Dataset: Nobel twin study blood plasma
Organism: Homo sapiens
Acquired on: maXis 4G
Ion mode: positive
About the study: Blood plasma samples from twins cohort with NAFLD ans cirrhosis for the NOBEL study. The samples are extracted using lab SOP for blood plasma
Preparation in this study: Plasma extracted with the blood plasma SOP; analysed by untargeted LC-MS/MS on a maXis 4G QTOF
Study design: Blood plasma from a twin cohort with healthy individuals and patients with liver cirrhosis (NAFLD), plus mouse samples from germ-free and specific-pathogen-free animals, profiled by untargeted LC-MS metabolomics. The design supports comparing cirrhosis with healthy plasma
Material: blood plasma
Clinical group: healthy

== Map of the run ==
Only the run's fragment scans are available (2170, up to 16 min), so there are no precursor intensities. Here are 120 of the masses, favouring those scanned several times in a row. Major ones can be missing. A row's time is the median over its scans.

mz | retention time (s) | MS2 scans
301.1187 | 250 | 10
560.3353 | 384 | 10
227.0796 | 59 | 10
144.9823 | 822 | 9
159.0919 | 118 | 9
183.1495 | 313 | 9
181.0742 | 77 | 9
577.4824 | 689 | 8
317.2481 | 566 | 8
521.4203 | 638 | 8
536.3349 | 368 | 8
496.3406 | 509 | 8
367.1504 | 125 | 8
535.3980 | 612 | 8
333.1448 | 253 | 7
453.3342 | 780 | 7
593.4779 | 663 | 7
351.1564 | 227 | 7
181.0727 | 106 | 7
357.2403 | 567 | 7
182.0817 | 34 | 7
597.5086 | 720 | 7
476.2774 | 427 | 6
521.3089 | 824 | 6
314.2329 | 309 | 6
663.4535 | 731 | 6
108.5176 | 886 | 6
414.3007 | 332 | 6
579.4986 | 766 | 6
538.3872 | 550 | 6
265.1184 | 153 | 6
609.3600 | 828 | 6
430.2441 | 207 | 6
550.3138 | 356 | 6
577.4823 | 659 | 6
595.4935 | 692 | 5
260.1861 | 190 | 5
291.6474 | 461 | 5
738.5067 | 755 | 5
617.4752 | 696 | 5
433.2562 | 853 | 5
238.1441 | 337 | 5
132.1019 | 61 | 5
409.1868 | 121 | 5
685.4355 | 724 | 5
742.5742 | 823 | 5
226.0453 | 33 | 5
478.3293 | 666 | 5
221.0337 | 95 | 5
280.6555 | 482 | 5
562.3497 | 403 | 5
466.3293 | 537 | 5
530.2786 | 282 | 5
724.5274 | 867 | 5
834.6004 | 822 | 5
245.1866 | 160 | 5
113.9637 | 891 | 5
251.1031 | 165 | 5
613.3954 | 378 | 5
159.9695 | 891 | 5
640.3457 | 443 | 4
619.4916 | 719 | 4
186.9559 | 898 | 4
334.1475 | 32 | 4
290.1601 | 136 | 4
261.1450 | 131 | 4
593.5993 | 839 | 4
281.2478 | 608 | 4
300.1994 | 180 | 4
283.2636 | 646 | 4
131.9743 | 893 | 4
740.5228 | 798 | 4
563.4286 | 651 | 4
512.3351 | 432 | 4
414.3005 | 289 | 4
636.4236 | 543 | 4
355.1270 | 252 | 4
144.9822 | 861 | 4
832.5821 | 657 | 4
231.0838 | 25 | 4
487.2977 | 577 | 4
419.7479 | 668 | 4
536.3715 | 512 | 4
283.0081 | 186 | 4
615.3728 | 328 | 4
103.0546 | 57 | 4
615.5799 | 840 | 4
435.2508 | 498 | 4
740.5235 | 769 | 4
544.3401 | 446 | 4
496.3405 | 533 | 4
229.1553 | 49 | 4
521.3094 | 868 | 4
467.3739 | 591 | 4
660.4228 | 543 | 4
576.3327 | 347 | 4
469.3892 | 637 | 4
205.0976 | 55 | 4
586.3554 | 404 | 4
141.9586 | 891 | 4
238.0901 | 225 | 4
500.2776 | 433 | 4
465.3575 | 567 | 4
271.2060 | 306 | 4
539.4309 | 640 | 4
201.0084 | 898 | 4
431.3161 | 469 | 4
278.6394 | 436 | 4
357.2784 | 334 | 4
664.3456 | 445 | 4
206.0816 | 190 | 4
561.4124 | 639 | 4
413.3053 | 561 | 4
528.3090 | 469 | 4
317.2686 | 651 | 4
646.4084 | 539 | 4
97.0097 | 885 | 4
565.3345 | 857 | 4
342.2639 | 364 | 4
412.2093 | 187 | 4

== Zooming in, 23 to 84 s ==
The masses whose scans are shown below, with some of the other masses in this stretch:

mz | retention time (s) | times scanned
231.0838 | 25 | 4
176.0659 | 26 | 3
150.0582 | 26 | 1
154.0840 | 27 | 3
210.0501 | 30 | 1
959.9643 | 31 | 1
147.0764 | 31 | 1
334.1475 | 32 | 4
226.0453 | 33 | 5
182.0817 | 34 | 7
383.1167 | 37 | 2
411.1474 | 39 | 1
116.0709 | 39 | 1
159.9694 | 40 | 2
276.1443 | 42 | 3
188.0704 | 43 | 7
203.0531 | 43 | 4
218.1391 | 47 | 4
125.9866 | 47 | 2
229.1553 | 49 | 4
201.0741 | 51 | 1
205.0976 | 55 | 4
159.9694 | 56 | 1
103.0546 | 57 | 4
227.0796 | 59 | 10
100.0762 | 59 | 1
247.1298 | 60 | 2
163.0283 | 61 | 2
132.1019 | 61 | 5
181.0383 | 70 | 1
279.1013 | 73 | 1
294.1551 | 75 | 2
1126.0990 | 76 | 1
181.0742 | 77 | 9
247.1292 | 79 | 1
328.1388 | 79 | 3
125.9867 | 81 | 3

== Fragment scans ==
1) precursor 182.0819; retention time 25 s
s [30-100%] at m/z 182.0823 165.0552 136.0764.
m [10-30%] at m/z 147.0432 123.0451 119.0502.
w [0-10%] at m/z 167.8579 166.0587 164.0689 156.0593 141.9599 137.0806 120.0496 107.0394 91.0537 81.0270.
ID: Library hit: Tyrosine; C9H11NO3; [M+H]+; O=C(O)C(N)Cc1ccc(O)cc1.
Annotated peaks:
- m/z 182.0823 C9H12NO3+ (precursor)
- m/z 165.0552 C9H9O3+ (loss of NH3)
- m/z 147.0432 C9H7O2+ (loss of H2O + NH3)
- m/z 136.0764 C8H10NO+ (loss of CH2O2)

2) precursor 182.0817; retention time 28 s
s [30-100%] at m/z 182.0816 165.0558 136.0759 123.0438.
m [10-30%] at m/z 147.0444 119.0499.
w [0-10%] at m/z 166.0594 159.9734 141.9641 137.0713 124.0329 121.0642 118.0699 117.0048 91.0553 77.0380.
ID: Neutral formula C9H11NO3 ([M+H]+); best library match Tyrosine, SMILES NC(Cc1ccc(O)cc1)C(=O)O.
Annotated peaks:
- m/z 182.0816 C9H12NO3+ (precursor)
- m/z 147.0444 C9H7O2+ (loss of H2O + NH3)
- m/z 136.0759 C8H10NO+ (loss of CH2O2)
- m/z 123.0438 C7H7O2+ (loss of C2H5NO)
- m/z 121.0642 C8H9O+ (loss of CH3NO2)
- m/z 119.0499 C8H7O+ (loss of CH5NO2)

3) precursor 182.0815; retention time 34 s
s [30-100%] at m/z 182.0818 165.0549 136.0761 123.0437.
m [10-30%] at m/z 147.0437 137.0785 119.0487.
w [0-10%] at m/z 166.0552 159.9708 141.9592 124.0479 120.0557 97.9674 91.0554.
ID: C9H11NO3, seen as [M+H]+. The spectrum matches Tyrosine, c1(CC(N)C(=O)O)ccc(O)cc1 (MSI level 2).
Annotated peaks:
- m/z 182.0818 C9H12NO3+ (precursor)
- m/z 165.0549 C9H9O3+ (loss of NH3)
- m/z 147.0437 C9H7O2+ (loss of H2O + NH3)
- m/z 136.0761 C8H10NO+ (loss of CH2O2)
- m/z 123.0437 C7H7O2+ (loss of C2H5NO)
- m/z 119.0487 C8H7O+ (loss of CH5NO2)

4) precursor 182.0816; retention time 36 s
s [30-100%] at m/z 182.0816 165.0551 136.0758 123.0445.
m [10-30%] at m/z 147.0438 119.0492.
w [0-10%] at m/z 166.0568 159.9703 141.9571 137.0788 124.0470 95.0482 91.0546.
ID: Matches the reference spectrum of Tyrosine. Formula C9H11NO3, ion [M+H]+, structure NC(Cc1ccc(O)cc1)C(=O)O.
Annotated peaks:
- m/z 182.0816 C9H12NO3+ (precursor)
- m/z 165.0551 C9H9O3+ (loss of NH3)
- m/z 147.0438 C9H7O2+ (loss of H2O + NH3)
- m/z 136.0758 C8H10NO+ (loss of CH2O2)
- m/z 123.0445 C7H7O2+ (loss of C2H5NO)
- m/z 119.0492 C8H7O+ (loss of CH5NO2)
- m/z 95.0482 C6H7O+ (loss of C3H5NO2)
- m/z 91.0546 C7H7+ (loss of C2H5NO3)

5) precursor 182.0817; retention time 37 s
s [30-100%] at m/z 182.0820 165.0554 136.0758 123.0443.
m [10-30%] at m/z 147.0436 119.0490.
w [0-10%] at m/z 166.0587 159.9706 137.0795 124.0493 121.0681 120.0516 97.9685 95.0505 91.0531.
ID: C9H11NO3, seen as [M+H]+. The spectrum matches Tyrosine, C(N)(Cc1ccc(O)cc1)C(=O)O (MSI level 2).
Annotated peaks:
- m/z 182.0820 C9H12NO3+ (precursor)
- m/z 165.0554 C9H9O3+ (loss of NH3)
- m/z 147.0436 C9H7O2+ (loss of H2O + NH3)
- m/z 136.0758 C8H10NO+ (loss of CH2O2)
- m/z 123.0443 C7H7O2+ (loss of C2H5NO)
- m/z 119.0490 C8H7O+ (loss of CH5NO2)

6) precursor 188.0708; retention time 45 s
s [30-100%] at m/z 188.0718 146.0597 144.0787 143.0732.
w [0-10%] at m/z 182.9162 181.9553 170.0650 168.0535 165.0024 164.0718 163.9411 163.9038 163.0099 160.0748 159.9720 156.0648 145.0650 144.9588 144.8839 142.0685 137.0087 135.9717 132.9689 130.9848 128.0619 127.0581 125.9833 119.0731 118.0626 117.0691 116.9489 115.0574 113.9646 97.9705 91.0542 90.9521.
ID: Composition C11H10NO2+; not identified further.
Annotated peaks:
- m/z 188.0718 C11H10NO2+ (precursor)
- m/z 160.0748 C10H10NO+ (loss of CO)
- m/z 146.0597 C9H8NO+ (loss of C2H2O)
- m/z 145.0650 C10H9O+ (loss of HNCO)
- m/z 143.0732 C10H9N+•
- m/z 117.0691 C9H9+ (loss of C2HNO2)
- m/z 91.0542 C7H7+ (loss of C4H3NO2)

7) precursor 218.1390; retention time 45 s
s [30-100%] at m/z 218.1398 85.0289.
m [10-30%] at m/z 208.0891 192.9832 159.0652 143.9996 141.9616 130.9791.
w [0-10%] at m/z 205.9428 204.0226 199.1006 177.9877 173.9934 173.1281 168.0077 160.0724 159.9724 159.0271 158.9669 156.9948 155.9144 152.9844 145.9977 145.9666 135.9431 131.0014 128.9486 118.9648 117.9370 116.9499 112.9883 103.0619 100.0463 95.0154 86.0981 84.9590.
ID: Composition C10H20NO4+; not identified further.
Annotated peaks:
- m/z 218.1398 C10H20NO4+ (precursor)
- m/z 159.0652 C7H11O4+ (loss of C3H9N)
- m/z 85.0289 C4H5O2+ (loss of C6H15NO2)

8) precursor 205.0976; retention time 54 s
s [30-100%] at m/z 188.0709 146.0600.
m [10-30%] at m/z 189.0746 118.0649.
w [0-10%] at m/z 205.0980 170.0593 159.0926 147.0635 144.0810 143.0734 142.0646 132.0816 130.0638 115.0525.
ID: Level 2: Tryptophan | C11H12N2O2 | [M+H]+ | NC(Cc1c[nH]c2ccccc12)C(=O)O Could also be O=C(O)CNCc1c[nH]c2ccccc12.
Annotated peaks:
- m/z 205.0980 C11H13N2O2+ (precursor)
- m/z 188.0709 C11H10NO2+ (loss of NH3)
- m/z 170.0593 C11H8NO+ (loss of H2O + NH3)
- m/z 159.0926 C10H11N2+ (loss of CH2O2)
- m/z 146.0600 C9H8NO+ (loss of C2H5NO)
- m/z 144.0810 C10H10N+ (loss of CH3NO2)
- m/z 142.0646 C10H8N+ (loss of CH5NO2)
- m/z 132.0816 C9H10N+ (loss of C2H3NO2)
- m/z 118.0649 C8H8N+ (loss of C3H5NO2)

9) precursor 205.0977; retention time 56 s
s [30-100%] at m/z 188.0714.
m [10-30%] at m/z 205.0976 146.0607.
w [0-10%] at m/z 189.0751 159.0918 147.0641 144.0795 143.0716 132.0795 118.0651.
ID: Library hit: Tryptophan; C11H12N2O2; [M+H]+; NC(Cc1c[nH]c2ccccc12)C(=O)O. The isomer O=C(O)CNCc1c[nH]c2ccccc12 fits about as well.
Annotated peaks:
- m/z 205.0976 C11H13N2O2+ (precursor)
- m/z 188.0714 C11H10NO2+ (loss of NH3)
- m/z 159.0918 C10H11N2+ (loss of CH2O2)
- m/z 146.0607 C9H8NO+ (loss of C2H5NO)
- m/z 118.0651 C8H8N+ (loss of C3H5NO2)

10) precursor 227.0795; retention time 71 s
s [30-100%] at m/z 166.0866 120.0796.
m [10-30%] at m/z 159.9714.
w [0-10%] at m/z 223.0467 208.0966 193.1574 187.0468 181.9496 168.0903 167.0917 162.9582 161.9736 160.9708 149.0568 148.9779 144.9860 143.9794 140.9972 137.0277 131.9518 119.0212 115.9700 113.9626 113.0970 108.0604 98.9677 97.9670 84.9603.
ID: This mass peaks at the same time as that of scan 8, and the two masses fit one molecule, C11H12N2O2, as [M+H]+ there and [M+Na]+ here. So this ion is probably C11H12N2NaO2+.
Annotated peaks:
- m/z 149.0568 C7H10NaO2+ (loss of C4H2N2)
- m/z 119.0212 C4H4N2NaO+ (loss of C7H8O)

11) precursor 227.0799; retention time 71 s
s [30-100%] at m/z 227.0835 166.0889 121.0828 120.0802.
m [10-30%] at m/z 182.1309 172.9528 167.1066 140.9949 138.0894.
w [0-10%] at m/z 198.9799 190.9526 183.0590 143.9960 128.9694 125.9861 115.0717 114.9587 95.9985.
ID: This mass peaks at the same time as that of scan 8, and the two masses fit one molecule, C11H12N2O2, as [M+H]+ there and [M+Na]+ here. So this ion is probably C11H12N2NaO2+.

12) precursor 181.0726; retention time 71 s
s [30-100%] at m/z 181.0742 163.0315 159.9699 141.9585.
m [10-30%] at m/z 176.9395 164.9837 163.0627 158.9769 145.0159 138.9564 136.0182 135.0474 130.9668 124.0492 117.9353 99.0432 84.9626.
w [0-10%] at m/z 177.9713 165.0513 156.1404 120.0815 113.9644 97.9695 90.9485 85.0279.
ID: Mass differences fit H2O to 163.0627. No confident formula. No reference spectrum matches.

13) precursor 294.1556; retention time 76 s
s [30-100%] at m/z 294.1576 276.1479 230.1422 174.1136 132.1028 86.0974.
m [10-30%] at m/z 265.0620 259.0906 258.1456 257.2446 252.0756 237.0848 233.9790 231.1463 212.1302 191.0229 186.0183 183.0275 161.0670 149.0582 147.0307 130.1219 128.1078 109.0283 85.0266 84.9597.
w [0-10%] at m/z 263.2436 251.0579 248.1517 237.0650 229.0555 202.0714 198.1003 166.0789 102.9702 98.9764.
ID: Mass differences fit C6H10O5 to 132.1028. No confident formula. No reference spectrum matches.

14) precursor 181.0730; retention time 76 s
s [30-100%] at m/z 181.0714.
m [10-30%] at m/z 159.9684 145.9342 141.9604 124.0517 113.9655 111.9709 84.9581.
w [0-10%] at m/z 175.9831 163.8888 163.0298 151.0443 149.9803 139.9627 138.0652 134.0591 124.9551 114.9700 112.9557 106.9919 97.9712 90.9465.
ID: Best ion formula, uncertain: C7H9N4O2+. This scan alone may not settle the call.

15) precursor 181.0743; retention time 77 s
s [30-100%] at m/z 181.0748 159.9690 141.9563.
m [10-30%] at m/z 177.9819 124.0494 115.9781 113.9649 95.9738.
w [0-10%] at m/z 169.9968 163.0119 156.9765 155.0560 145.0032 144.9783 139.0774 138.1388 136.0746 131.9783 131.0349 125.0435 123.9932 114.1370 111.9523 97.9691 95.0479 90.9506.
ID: Reads as inorganic or metal-containing ion. This scan alone may not settle the call.

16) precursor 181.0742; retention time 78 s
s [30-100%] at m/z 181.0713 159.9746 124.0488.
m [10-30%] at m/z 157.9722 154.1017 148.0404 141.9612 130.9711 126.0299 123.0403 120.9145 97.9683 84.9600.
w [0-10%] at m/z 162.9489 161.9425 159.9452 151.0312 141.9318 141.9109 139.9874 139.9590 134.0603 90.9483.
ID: Reads as inorganic or metal-containing ion. This scan alone may not settle the call.

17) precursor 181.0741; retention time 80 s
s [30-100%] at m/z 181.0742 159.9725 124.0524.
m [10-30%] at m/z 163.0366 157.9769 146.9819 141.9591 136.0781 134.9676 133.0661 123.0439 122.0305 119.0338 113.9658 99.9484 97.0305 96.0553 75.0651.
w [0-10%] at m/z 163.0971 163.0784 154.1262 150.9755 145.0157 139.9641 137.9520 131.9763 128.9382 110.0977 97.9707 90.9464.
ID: Best ion formula, uncertain: C10H10N2Na+. This ion alone may not settle the call. Some main peaks are unassigned, so the spectrum may be mixed.

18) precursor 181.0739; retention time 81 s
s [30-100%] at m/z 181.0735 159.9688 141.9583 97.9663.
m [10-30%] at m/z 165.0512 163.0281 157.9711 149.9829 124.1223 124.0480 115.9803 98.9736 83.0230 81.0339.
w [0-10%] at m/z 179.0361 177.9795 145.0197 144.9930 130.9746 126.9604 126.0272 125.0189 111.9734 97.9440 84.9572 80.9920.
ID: Reads as inorganic or metal-containing ion. This scan alone may not settle the call.

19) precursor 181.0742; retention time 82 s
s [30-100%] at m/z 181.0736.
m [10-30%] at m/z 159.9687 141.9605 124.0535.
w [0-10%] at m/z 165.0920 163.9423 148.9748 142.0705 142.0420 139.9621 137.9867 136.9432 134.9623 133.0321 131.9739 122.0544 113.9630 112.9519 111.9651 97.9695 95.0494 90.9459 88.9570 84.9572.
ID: Best ion formula, uncertain: C10H10N2Na+. This ion alone may not settle the call.

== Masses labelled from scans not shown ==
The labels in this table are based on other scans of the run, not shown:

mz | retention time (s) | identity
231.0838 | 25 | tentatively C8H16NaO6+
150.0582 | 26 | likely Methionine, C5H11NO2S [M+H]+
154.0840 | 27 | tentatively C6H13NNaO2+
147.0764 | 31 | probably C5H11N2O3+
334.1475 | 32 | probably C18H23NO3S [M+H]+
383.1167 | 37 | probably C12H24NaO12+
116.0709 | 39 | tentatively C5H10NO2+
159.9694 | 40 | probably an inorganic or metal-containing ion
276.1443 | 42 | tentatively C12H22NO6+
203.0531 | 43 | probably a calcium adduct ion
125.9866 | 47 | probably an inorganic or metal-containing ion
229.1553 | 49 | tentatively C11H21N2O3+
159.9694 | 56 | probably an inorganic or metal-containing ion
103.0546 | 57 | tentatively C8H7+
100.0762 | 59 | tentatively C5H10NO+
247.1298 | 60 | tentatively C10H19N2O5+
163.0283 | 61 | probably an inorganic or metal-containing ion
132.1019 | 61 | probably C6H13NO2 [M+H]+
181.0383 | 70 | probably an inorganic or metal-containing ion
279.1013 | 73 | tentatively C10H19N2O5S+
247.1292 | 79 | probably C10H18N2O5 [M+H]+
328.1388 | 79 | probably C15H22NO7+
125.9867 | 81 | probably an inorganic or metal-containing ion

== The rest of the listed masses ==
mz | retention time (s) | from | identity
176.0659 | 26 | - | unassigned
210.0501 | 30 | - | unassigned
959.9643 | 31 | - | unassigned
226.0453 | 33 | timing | probably [M+2Na-H]+ of the molecule that gives 182.0817 (putatively Tyrosine)
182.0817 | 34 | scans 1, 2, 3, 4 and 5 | putatively Tyrosine, C9H11NO3 [M+H]+
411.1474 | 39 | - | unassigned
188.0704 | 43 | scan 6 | C11H10NO2+
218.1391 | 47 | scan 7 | C10H20NO4+
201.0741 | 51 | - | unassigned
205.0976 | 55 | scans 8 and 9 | putatively Tryptophan or an isomer, C11H12N2O2 [M+H]+
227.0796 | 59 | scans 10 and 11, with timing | probably [M+Na]+ of the molecule that gives 205.0976 (putatively Tryptophan or an isomer)
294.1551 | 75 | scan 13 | unassigned
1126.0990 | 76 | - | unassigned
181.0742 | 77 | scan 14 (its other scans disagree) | tentatively C7H9N4O2+

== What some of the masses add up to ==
- At 34 s, 2 masses probably come from one molecule, putatively Tyrosine (C9H11NO3): 182.0817 [M+H]+ and 226.0453 [M+2Na-H]+.
- At 55 s, 2 masses probably come from one molecule, putatively Tryptophan or an isomer (C11H12N2O2): 205.0976 [M+H]+ and 227.0796 [M+Na]+.